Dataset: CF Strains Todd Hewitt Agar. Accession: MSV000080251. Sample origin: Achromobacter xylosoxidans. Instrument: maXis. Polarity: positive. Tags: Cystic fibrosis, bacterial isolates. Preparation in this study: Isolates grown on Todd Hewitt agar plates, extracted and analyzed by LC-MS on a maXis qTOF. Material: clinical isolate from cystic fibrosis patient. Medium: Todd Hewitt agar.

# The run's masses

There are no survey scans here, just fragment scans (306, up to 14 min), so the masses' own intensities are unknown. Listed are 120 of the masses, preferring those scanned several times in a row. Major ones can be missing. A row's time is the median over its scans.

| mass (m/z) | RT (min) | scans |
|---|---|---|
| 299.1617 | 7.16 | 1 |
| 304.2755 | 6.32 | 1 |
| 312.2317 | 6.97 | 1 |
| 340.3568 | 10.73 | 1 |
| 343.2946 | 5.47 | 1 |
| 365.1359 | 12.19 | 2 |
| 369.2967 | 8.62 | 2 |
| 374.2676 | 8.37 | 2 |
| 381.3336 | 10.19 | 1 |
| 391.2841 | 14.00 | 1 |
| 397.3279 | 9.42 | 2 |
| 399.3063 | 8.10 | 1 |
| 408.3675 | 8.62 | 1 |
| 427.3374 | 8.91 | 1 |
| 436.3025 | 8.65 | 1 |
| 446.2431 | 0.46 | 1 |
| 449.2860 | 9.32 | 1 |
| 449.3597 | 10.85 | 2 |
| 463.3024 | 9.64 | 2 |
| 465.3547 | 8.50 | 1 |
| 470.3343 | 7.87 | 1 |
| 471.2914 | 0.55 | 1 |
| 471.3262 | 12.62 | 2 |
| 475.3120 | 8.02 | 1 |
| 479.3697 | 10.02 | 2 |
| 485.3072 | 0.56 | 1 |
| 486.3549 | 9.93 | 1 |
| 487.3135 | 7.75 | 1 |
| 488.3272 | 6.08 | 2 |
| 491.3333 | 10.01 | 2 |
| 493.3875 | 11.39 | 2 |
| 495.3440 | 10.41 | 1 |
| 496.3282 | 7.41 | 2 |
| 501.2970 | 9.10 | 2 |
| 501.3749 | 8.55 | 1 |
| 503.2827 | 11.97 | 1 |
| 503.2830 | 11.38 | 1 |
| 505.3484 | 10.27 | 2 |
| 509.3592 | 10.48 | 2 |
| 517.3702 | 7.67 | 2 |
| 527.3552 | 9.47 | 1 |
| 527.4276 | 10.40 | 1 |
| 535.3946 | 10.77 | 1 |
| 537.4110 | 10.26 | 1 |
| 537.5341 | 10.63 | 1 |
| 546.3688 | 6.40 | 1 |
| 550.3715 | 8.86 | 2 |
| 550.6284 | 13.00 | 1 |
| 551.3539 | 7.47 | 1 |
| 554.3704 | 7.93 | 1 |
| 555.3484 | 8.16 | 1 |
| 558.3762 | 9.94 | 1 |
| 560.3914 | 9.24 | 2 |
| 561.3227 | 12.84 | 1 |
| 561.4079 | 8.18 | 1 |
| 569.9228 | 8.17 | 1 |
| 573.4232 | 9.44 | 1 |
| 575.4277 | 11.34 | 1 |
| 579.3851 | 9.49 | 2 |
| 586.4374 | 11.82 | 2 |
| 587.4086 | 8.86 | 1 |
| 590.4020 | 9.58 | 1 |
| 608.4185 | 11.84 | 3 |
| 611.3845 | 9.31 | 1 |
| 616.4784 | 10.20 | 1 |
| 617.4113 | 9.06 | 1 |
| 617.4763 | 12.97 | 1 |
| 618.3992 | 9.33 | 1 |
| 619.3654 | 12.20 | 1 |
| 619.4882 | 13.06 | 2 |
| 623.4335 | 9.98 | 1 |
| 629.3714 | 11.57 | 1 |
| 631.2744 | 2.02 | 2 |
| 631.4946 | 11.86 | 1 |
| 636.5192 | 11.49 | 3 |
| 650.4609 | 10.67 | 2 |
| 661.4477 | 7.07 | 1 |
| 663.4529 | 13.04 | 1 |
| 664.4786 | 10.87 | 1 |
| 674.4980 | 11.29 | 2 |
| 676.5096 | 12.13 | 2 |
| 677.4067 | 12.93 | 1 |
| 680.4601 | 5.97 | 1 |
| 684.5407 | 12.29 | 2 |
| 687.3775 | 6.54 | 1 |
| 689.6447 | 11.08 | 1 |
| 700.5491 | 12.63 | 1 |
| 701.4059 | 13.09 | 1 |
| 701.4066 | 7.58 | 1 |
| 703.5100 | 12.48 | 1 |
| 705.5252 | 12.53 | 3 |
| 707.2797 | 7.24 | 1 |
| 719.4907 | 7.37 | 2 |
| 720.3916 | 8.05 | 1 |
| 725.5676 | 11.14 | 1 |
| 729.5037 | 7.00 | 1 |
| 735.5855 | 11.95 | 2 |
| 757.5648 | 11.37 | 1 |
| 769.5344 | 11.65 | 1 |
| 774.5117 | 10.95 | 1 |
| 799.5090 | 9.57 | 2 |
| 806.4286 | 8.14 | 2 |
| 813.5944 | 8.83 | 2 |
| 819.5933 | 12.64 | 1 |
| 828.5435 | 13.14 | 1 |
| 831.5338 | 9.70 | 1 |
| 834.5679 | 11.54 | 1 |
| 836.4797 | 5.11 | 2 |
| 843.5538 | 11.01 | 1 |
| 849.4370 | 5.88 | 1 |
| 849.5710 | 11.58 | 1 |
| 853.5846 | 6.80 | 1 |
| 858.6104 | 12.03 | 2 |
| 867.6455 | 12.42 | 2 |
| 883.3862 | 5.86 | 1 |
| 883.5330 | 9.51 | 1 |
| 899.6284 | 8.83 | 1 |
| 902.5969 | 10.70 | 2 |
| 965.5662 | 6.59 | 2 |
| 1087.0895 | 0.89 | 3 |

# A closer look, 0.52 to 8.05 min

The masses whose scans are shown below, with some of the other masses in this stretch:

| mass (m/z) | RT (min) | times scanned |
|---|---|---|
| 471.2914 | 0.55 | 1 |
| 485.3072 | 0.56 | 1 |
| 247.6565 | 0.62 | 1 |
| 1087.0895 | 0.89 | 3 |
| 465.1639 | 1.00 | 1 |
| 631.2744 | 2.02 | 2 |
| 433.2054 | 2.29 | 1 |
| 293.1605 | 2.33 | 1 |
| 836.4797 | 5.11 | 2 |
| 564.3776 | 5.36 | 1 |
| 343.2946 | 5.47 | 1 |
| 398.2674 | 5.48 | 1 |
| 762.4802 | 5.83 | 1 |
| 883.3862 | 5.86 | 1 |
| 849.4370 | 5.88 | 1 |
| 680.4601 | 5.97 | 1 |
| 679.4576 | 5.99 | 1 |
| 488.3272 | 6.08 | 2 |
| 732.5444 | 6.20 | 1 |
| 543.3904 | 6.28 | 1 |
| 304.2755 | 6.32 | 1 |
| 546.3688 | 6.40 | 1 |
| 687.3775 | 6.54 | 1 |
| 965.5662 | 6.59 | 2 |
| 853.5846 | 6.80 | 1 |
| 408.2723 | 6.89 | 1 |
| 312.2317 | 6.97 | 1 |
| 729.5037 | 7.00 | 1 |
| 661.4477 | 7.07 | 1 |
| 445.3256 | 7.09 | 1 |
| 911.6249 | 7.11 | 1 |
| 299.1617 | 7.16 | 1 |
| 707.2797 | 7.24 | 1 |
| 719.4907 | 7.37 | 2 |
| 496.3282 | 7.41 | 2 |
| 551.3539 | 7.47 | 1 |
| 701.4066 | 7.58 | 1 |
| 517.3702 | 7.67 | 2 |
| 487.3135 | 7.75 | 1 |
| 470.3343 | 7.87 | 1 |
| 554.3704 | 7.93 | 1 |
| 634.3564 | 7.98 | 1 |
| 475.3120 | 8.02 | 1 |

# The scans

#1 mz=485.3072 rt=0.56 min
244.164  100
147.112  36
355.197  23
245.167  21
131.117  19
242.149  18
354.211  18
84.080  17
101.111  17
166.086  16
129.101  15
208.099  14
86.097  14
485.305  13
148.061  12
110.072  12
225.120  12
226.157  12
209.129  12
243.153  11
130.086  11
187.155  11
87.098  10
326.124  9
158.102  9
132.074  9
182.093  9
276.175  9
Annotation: Small ions: 86.097 C5H12N+, 84.080 C5H10N+.

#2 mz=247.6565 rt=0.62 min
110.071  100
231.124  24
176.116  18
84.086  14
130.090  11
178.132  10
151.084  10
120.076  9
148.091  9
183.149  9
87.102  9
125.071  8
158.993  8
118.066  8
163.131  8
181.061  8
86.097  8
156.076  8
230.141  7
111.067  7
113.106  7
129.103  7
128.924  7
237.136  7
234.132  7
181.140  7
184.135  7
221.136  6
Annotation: Unknown.

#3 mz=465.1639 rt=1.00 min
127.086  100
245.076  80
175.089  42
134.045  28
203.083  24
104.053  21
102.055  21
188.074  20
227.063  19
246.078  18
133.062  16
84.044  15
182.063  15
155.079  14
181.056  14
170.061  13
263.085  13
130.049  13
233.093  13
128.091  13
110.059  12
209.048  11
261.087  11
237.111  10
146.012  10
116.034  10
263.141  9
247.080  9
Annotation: C17H29N4O9S+; most likely C17H28N4O9S as [M+H]+. No structure assigned. Estimated probability 0.90. Likely class: Polypeptides.
Possible structures for C17H28N4O9S [M+H]+ (probability): CSCCC(NC(=O)C(C)N)C(=O)NC(CCC(=O)O)C(=O)NC(CC(=O)O)C(=O)O (in silico) 18% | something else 82%
Peak assignments: 84.044 C4H6NO+ | 102.055 C4H8NO2+ | 104.053 C4H10NS+ | 110.059 C6H8NO+ | 116.034 C4H6NO3+ | 127.086 C6H11N2O+ | 130.049 C5H8NO3+ | 134.045 C4H8NO4+ | 170.061 C11H8NO+ | 175.089 C7H15N2OS+ | 182.063 C9H12NOS+ | 188.074 C8H14NO2S+ | 245.076 C9H13N2O6+ | 263.085 C9H15N2O7+ | 263.141 C11H23N2O3S+

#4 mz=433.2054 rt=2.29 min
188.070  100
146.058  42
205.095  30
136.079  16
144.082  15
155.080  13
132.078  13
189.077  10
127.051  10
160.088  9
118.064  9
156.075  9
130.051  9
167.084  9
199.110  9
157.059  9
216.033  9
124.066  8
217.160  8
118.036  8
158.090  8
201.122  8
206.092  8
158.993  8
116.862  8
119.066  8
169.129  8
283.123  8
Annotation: Tentative composition C21H29N4O6+. Estimated probability 0.58.
Possible structures for C21H28N4O6 [M+H]+ (probability): CC(C)C(NC(=O)CCC(N)C(=O)O)C(=O)NC(Cc1c[nH]c2ccccc12)C(=O)O (in silico) 5% | CC(C)(C)OC(=O)NC(CCC(=O)NC(Cc1c[nH]c2ccccc12)C(=O)O)C(N)=O 4% | CC(C)C(NC(=O)C(N)CCC(=O)O)C(=O)NC(Cc1c[nH]c2ccccc12)C(=O)O 4% | something else 87%
Peak assignments: 118.064 C8H8N+ | 127.051 C5H7N2O2+ | 155.080 C7H11N2O2+ | 156.075 C6H10N3O2+ | 157.059 C6H9N2O3+ | 158.993 C5H3O6+ | 167.084 C13H11+ | 188.070 C11H10NO2+ | 199.110 C14H15O+ | 201.122 C9H17N2O3+ | 205.095 C11H13N2O2+ | 206.092 C10H12N3O2+ | 217.160 C15H21O+ | 283.123 C20H15N2+

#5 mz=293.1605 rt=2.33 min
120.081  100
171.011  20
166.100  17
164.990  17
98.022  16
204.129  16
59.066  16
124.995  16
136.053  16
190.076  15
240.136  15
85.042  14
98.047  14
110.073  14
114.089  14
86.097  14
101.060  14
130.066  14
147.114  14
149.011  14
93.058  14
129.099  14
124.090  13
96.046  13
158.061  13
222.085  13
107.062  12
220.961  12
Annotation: Small ions: 120.081 C8H10N+, 101.060 C5H9O2+, 86.097 C5H12N+.

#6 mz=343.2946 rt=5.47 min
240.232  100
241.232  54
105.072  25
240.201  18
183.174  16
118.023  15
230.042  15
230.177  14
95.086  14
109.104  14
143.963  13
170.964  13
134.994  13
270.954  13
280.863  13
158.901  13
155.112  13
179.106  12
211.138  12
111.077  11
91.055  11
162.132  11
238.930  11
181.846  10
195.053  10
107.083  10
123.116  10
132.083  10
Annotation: Tentative composition C19H39N2O3+. Much of the strong signal is not assigned to this ion.

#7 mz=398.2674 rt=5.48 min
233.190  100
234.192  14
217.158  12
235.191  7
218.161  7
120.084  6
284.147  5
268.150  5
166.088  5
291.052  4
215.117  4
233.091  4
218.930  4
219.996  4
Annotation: Tentative composition C25H36NO3+. Estimated probability 0.57.
Peak assignments: 217.158 C15H21O+ loss of C10H15NO2 | 233.190 C16H25O+ loss of C9H11NO2

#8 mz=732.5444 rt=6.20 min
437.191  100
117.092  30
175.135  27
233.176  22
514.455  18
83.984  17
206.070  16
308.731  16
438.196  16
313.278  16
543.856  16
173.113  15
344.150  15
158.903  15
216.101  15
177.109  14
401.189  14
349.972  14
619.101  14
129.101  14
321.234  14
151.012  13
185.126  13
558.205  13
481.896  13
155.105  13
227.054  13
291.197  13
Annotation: Small ions: 117.092 C6H13O2+.

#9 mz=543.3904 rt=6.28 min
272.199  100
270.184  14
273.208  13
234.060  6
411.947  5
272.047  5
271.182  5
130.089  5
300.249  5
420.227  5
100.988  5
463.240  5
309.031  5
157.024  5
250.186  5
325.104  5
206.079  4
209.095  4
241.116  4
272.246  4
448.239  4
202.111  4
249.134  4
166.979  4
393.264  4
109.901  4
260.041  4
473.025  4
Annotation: Tentative composition C36H51N2O2+. A better scan would help confirm this. Estimated probability 0.80.
Peak assignments: 209.095 C15H13O+ | 270.184 C18H24NO+ | 271.182 C17H23N2O+ | 272.199 C18H26NO+

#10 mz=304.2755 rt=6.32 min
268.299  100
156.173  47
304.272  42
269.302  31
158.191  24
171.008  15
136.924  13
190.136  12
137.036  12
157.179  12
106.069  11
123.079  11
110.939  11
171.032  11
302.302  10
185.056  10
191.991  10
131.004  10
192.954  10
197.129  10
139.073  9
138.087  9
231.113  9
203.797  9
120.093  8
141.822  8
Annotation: Losses from the precursor: HCl to 268.299. Small ions: 158.191 C10H24N+, 156.173 C10H22N+.

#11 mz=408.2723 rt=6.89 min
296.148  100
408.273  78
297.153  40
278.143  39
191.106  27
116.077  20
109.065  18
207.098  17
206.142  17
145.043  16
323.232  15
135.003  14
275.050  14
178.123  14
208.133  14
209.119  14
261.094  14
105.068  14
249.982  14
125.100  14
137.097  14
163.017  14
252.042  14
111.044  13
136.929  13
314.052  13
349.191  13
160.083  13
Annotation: Tentative composition C23H38NO5+. A better scan would help confirm this.

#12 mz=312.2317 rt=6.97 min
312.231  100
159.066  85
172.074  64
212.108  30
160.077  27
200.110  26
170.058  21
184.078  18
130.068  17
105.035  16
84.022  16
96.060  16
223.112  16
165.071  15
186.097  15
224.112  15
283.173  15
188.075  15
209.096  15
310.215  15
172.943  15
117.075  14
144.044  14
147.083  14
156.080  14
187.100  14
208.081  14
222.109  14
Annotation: C21H30NO+; most likely C21H29NO as [M+H]+. No structure assigned. Much of the strong signal is not assigned to this ion.

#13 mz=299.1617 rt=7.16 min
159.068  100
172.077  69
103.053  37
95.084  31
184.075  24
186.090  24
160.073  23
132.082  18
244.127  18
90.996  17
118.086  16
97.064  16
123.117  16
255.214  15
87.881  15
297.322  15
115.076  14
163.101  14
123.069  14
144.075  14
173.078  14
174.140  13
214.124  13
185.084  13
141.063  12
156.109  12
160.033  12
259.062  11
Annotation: Small ions: 123.117 C9H15+, 118.086 C5H12NO2+, 115.076 C6H11O2+.

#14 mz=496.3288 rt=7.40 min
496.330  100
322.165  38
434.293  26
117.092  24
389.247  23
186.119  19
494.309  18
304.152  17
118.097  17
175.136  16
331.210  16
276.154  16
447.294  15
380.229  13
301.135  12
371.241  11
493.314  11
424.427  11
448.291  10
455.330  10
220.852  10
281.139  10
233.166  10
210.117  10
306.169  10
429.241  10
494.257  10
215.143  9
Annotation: Small ions: 118.097 C4H12N3O+, 117.092 C6H13O2+.

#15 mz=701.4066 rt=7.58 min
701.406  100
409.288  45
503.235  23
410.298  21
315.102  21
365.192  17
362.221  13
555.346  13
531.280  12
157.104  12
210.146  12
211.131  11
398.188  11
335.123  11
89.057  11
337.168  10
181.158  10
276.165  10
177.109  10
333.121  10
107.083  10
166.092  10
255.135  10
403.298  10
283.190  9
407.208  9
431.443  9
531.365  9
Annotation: [M+Na]+ of C34H62O13; a weak lead is CCCCCCCCCC(CC(=O)O)OC(=O)CC(CCCCCCC)OC1OC(C)C(O)C(O)C1OC1OC(C)C(O)C(O)C1O or something close to it. Estimated probability 0.52. Likely class: Fatty Acyls. A better scan would help confirm this.
Possible structures for C34H62O13 [M+Na]+ (probability): CCCCCCCCCC(CC(=O)O)OC(=O)CC(CCCCCCC)OC1OC(C)C(O)C(O)C1OC1OC(C)C(O)C(O)C1O 34% | something else 66%
Peak assignments: 181.158 C12H21O+ | 283.190 C16H27O4+ | 409.288 C22H42NaO5+ | 555.346 C28H52NaO9+ loss of C6H10O4 | 701.406 precursor

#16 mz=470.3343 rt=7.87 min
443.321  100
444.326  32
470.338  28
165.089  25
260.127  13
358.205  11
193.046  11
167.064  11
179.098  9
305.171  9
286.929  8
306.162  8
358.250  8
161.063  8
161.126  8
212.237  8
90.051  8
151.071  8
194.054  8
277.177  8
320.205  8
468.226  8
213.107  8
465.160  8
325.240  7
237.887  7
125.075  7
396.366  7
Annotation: Losses from the precursor: HCN to 443.321.

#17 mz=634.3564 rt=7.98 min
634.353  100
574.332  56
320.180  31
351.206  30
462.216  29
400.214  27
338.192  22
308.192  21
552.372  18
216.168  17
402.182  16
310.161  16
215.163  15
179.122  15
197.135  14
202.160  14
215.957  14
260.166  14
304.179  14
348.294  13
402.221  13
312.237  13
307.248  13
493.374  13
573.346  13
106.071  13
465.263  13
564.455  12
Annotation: Tentative composition C30H48N7O8+. This spectrum alone may not be enough to confirm it. Estimated probability 0.66.
Peak assignments: 202.160 C14H20N+ | 215.163 C12H23O3+ | 304.179 C20H22N3+ | 308.192 C11H26N5O5+ | 348.294 C16H38N5O3+ | 351.206 C22H27N2O2+ | 402.182 C17H28N3O8+ | 574.332 C28H44N7O6+ loss of C2H4O2 | 634.353 precursor

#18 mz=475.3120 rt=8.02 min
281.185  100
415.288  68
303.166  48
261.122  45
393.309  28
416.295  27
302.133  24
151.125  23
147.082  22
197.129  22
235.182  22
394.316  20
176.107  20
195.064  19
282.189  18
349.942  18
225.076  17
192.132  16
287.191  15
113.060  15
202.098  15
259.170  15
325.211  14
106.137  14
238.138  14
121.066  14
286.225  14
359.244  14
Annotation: Losses from the precursor: C2H4O2 to 415.288.

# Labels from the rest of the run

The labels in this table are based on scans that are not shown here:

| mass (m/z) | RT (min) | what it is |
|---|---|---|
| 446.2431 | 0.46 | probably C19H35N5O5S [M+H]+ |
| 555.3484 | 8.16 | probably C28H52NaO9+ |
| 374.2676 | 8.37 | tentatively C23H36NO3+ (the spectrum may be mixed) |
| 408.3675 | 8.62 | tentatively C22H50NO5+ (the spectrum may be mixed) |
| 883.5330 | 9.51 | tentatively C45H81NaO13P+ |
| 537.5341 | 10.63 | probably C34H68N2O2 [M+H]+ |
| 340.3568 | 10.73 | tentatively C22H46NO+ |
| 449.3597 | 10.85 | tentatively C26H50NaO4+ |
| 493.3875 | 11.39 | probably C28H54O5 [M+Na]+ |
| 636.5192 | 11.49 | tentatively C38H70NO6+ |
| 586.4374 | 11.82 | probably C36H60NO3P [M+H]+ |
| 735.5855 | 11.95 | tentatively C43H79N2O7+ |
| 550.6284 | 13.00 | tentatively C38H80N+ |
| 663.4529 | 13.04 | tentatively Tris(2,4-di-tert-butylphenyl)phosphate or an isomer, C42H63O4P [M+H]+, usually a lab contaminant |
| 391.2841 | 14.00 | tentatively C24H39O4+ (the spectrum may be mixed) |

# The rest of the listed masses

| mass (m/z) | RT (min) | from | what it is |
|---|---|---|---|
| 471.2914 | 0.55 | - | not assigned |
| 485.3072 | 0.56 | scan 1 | not assigned |
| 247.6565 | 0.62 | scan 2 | not assigned |
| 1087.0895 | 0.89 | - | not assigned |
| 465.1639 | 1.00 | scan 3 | probably C17H28N4O9S [M+H]+ |
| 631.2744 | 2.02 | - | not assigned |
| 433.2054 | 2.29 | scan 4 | tentatively C21H29N4O6+ |
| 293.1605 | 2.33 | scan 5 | not assigned |
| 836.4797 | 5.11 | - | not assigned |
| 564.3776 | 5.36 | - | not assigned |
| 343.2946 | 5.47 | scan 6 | tentatively C19H39N2O3+ (the spectrum may be mixed) |
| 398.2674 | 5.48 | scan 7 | tentatively C25H36NO3+ |
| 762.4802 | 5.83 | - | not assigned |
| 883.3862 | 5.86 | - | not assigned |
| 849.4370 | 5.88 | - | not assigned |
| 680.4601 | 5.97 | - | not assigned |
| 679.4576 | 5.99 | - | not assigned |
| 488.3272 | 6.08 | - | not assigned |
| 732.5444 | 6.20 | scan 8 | not assigned |
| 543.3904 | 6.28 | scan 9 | tentatively C36H51N2O2+ |
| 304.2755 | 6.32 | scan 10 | not assigned |
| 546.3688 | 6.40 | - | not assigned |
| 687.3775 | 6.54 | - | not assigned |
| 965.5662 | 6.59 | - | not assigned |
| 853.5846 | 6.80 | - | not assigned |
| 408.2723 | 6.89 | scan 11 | tentatively C23H38NO5+ |
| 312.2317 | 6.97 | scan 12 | probably C21H29NO [M+H]+ (the spectrum may be mixed) |
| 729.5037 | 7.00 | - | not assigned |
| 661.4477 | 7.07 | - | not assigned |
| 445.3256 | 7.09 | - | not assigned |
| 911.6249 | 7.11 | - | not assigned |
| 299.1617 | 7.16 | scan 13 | not assigned |
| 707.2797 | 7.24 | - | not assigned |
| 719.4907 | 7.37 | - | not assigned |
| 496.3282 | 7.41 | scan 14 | not assigned |
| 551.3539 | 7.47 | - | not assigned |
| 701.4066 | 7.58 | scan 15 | tentatively CCCCCCCCCC(CC(=O)O)OC(=O)CC(CCCCCCC)OC1OC(C)C(O)C(O)C1OC1OC(C)C(O)C(O)C1O or an isomer, C34H62O13 [M+Na]+ |
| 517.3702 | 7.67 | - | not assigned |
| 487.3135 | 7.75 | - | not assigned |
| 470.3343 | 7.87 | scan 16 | not assigned |
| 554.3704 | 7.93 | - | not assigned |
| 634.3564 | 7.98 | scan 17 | tentatively C30H48N7O8+ |
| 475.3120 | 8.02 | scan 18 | not assigned |
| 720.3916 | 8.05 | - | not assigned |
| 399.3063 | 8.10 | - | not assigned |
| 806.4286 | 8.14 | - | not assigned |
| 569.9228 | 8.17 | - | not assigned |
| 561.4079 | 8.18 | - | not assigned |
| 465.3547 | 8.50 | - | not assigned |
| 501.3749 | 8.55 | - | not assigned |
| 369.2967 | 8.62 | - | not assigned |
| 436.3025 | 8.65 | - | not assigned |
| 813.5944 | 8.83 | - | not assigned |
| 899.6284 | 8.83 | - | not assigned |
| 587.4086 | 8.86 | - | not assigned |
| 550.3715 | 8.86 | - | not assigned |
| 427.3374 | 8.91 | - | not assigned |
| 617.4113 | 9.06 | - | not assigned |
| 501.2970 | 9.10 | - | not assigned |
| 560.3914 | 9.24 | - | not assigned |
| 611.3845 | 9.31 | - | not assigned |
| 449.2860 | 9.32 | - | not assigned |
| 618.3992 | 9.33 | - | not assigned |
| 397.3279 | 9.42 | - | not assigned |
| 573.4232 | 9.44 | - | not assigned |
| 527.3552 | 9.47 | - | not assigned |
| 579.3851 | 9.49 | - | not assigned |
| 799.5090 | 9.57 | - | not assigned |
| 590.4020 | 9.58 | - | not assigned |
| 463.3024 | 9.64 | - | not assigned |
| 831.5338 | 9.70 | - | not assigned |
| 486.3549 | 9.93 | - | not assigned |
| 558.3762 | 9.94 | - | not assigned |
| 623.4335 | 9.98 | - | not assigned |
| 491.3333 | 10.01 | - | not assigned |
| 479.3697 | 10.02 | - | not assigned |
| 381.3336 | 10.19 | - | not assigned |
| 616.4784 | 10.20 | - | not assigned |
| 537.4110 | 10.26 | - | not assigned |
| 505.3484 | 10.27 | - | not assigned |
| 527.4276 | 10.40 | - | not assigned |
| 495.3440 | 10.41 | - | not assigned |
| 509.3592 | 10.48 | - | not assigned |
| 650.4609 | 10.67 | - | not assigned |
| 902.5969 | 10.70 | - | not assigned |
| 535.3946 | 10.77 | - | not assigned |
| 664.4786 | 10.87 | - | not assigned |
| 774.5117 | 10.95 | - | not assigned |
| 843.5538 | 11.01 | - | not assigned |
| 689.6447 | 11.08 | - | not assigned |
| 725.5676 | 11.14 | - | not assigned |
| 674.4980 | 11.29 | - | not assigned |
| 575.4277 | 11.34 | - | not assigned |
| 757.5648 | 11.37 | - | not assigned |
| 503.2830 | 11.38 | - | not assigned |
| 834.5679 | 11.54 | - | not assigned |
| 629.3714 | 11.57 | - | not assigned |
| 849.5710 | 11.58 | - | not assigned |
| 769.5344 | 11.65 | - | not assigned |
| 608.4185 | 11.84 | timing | probably [M+Na]+ of the molecule that gives 586.4374 (C36H60NO3P) |
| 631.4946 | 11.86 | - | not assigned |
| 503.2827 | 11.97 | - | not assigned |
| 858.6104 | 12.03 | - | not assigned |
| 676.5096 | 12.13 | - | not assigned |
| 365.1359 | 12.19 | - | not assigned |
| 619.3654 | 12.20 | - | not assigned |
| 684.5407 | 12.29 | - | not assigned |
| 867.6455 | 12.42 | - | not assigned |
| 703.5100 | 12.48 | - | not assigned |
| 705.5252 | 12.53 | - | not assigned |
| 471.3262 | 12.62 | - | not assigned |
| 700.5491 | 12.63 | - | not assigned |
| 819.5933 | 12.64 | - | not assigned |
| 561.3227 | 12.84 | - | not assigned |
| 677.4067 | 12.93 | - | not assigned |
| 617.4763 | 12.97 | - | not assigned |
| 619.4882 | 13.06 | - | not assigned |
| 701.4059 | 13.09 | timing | probably [M+K]+ of the molecule that gives 663.4529 (tentatively Tris(2,4-di-tert-butylphenyl)phosphate or an isomer), usually a lab contaminant |
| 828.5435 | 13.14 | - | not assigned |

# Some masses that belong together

- At 11.82 min, 2 masses probably come from one molecule, C36H60NO3P: 586.4374 [M+H]+ and 608.4185 [M+Na]+.
- At 13.04 min, 2 masses probably come from one molecule, tentatively Tris(2,4-di-tert-butylphenyl)phosphate or an isomer (C42H63O4P), usually a lab contaminant: 663.4529 [M+H]+ and 701.4059 [M+K]+.